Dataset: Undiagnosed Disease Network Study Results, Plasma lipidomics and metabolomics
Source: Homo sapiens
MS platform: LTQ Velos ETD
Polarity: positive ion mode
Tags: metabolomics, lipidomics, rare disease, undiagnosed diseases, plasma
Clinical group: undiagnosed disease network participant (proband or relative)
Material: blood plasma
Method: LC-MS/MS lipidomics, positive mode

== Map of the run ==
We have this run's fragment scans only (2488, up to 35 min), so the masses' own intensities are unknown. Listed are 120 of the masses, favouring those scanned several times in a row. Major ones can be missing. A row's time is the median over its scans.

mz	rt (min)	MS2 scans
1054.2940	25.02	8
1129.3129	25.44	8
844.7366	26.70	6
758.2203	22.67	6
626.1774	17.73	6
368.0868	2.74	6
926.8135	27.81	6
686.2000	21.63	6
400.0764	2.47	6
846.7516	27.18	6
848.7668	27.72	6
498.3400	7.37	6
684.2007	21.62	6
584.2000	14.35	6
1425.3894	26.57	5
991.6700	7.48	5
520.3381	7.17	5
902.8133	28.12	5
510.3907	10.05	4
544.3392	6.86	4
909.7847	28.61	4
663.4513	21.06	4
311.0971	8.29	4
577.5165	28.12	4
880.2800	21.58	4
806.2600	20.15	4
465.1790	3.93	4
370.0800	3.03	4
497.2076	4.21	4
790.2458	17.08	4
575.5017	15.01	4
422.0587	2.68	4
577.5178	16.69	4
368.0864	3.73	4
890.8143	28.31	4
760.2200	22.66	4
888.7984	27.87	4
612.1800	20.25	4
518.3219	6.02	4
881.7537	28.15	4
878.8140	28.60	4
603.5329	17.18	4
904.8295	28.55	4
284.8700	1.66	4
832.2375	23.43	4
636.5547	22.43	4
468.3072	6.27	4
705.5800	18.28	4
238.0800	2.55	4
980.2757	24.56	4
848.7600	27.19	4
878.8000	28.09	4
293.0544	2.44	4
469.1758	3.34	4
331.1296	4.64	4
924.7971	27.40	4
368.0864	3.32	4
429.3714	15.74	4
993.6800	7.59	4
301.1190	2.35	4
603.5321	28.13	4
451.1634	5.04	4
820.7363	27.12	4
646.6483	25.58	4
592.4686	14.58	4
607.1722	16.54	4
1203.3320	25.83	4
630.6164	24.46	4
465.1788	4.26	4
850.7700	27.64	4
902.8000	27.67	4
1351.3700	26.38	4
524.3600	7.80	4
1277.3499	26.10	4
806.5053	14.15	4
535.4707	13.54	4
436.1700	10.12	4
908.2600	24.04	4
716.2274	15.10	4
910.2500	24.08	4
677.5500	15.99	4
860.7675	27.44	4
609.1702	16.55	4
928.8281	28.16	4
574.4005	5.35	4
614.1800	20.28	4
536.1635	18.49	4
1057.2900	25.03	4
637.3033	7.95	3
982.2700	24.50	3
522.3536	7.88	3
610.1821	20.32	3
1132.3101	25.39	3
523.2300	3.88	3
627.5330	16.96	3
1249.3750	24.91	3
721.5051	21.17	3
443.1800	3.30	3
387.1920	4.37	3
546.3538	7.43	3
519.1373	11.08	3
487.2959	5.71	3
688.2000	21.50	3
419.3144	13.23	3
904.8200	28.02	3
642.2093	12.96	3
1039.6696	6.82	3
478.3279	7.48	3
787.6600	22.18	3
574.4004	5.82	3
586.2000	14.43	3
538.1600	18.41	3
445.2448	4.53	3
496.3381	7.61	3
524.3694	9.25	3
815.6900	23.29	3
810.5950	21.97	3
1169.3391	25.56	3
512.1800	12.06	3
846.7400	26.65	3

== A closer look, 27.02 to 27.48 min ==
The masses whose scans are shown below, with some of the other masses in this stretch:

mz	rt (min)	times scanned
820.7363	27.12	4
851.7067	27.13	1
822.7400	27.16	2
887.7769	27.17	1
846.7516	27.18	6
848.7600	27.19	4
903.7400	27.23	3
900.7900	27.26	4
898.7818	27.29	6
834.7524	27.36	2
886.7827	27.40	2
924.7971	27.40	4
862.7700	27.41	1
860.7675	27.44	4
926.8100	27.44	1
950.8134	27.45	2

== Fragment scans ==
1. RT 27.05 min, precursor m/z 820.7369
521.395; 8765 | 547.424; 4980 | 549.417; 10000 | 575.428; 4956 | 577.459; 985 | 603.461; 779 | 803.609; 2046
Ion formula C51H98NO6+; adduct and structure open. This scan alone may not settle the call. Some main peaks are unassigned, so the spectrum may be mixed.

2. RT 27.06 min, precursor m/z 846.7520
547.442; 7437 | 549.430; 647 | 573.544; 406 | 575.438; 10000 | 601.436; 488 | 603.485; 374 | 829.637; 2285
Ion formula C53H100NO6+; adduct and structure open. This scan alone may not settle the call. Some main peaks are unassigned, so the spectrum may be mixed.

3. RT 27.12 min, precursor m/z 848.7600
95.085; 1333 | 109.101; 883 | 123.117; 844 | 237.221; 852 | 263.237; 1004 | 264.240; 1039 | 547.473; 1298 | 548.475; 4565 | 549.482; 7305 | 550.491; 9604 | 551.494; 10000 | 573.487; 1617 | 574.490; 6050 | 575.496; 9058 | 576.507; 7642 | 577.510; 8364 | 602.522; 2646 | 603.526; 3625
Tentative composition C53H100NO6+. The selected precursor is its M+2 isotope peak.

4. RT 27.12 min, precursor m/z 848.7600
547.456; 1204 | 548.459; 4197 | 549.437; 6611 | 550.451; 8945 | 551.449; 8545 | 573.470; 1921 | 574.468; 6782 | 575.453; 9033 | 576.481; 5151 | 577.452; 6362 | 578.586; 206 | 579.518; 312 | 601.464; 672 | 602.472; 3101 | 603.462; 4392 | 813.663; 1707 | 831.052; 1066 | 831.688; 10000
Tentative composition C53H100NO6+. The selected precursor is its M+2 isotope peak.

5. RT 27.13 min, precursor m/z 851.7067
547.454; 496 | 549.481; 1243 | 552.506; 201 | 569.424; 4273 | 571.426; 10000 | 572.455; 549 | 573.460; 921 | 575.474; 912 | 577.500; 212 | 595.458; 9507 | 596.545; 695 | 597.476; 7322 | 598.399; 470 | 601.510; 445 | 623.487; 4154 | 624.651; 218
Tentative composition C53H96NaO6+. This scan alone may not settle the call. Some main peaks are unassigned, so the spectrum may be mixed.

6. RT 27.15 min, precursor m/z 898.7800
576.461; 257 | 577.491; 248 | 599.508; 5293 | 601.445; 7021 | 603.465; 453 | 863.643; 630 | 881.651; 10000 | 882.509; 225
Tentative composition C57H104NO6+.

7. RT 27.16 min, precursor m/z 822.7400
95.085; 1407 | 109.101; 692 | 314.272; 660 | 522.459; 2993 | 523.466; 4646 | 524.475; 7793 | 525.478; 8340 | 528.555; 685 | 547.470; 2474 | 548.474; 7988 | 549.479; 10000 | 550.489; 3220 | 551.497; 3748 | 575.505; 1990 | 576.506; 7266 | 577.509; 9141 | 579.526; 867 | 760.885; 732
By mass alone: 109.101 C8H13+, 95.085 C7H11+. No confident formula. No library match.

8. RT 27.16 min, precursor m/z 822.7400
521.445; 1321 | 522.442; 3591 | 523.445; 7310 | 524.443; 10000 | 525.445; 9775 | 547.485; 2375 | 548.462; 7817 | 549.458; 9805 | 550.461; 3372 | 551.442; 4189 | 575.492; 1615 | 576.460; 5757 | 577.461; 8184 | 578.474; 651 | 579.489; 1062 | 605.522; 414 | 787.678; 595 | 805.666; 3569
Tentative composition C51H98NO6+. The selected precursor is its M+2 isotope peak.

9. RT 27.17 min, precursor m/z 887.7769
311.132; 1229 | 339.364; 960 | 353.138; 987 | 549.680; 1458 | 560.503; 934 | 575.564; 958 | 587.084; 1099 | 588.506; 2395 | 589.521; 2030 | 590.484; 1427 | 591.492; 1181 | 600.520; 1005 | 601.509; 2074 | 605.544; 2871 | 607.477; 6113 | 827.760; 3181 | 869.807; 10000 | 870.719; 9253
Tentative composition C55H103N2O6+. This ion alone may not settle the call.

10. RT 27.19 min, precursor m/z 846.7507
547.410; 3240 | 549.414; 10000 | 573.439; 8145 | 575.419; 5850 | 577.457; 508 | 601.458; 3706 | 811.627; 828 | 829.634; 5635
Tentative composition C53H100NO6+.

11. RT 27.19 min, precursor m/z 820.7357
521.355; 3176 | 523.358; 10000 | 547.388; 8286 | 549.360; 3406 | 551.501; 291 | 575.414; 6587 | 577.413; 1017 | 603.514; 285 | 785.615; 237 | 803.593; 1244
Tentative composition C51H98NO6+. Some main peaks are unassigned, so the spectrum may be mixed.

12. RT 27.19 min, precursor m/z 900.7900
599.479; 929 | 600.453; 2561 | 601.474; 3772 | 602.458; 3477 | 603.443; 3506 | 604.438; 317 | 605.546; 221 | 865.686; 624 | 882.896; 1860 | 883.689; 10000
Tentative composition C57H104NO6+. The selected precursor is its M+2 isotope peak.

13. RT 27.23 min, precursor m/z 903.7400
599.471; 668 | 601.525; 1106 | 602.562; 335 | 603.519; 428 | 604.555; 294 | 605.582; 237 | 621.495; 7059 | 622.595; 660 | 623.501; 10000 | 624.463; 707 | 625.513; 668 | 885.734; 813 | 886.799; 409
C57H100NaO6+; most likely C57H100O6 as [M+Na]+. No structure assigned. Likely class: Glycerolipids. This scan alone may not settle the call.

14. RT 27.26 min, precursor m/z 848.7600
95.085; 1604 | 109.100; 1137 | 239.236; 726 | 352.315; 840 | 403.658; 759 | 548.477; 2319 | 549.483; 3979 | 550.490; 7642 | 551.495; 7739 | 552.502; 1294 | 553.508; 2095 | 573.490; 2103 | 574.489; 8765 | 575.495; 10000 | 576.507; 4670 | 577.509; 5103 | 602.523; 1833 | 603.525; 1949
Ion formula C53H100NO6+; adduct and structure open. The selected precursor is its M+2 isotope peak.

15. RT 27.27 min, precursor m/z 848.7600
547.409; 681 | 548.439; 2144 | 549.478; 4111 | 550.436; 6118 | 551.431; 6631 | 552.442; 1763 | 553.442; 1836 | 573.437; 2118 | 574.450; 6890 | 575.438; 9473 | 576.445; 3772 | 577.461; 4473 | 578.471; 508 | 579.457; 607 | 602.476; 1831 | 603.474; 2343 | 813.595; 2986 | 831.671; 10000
Tentative composition C53H100NO6+. The selected precursor is its M+2 isotope peak.

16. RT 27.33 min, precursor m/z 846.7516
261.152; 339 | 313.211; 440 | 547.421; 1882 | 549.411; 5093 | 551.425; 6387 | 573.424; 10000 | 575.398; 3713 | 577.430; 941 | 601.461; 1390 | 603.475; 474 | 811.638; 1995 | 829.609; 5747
Ion formula C53H100NO6+; adduct and structure open. This scan alone may not settle the call. Some main peaks are unassigned, so the spectrum may be mixed.

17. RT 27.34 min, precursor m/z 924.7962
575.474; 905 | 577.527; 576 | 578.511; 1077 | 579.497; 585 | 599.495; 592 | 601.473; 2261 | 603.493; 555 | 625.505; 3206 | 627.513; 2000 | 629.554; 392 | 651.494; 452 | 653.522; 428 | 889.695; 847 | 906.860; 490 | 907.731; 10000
Ion formula C59H106NO6+; adduct and structure open. This scan alone may not settle the call. Some main peaks are unassigned, so the spectrum may be mixed.

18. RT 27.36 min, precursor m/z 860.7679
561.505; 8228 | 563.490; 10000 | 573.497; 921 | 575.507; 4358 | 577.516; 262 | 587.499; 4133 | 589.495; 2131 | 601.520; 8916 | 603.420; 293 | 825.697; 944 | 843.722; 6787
Ion formula C54H102NO6+; adduct and structure open. This scan alone may not settle the call.

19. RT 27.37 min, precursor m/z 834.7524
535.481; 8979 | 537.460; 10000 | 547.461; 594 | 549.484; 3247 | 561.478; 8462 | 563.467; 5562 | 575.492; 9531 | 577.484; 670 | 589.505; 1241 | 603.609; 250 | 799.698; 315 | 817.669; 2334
Tentative composition C52H100NO6+.

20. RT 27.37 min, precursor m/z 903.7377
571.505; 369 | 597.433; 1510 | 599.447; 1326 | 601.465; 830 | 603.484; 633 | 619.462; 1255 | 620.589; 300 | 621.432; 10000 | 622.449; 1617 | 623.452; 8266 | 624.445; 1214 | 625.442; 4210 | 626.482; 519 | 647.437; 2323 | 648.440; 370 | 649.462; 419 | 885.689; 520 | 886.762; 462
Ion formula C57H100NaO6+; adduct and structure open. This scan alone may not settle the call.

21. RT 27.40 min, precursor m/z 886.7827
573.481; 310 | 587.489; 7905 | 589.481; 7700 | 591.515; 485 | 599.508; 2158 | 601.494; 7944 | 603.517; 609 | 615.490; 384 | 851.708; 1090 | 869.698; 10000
Tentative composition C56H104NO6+. Some main peaks are unassigned, so the spectrum may be mixed.

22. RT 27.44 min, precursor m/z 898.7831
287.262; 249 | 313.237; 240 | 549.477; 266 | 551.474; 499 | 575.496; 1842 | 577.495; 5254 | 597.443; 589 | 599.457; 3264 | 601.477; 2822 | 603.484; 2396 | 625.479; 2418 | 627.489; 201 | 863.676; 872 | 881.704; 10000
This mass peaks at the same time as that of scan 13, and the two masses fit one molecule, C57H100O6, as [M+Na]+ there and [M+NH4]+ here. The ion is then C57H104NO6+.

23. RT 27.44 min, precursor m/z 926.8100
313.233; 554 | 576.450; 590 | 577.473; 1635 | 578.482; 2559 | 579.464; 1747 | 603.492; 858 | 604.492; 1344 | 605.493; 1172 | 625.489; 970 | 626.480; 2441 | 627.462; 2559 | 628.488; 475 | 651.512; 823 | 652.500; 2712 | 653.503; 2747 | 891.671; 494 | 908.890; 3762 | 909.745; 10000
Tentative composition C59H108NO6+. This scan alone may not settle the call. Some main peaks are unassigned, so the spectrum may be mixed.

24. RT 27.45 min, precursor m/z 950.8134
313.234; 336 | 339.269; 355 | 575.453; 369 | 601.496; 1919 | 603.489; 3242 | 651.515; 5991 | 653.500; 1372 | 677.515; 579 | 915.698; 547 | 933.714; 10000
Tentative composition C61H108NO6+. Some main peaks are unassigned, so the spectrum may be mixed.

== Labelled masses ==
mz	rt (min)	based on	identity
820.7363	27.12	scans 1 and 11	probably C51H98NO6+ (the spectrum may be mixed)
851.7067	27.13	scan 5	tentatively C53H96NaO6+ (the spectrum may be mixed)
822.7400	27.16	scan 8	perhaps an isotope peak of C51H98NO6+
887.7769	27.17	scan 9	tentatively C55H103N2O6+
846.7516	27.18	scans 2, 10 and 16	probably C53H100NO6+ (the spectrum may be mixed)
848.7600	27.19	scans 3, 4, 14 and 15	perhaps an isotope peak of C53H100NO6+
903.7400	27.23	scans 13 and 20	probably C57H100O6 [M+Na]+
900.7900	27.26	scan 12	perhaps an isotope peak of C57H104NO6+
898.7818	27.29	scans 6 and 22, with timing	probably [M+NH4]+ of the molecule that gives 903.7400 (C57H100O6)
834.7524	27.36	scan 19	tentatively C52H100NO6+
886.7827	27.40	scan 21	tentatively C56H104NO6+ (the spectrum may be mixed)
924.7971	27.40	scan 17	probably C59H106NO6+ (the spectrum may be mixed)
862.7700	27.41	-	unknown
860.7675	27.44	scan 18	probably C54H102NO6+
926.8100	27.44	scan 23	tentatively C59H108NO6+ (the spectrum may be mixed)
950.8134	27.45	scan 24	tentatively C61H108NO6+ (the spectrum may be mixed)

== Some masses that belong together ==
- At 27.23 min, 2 masses probably come from one molecule, C57H100O6: 903.7400 [M+Na]+ and 898.7818 [M+NH4]+.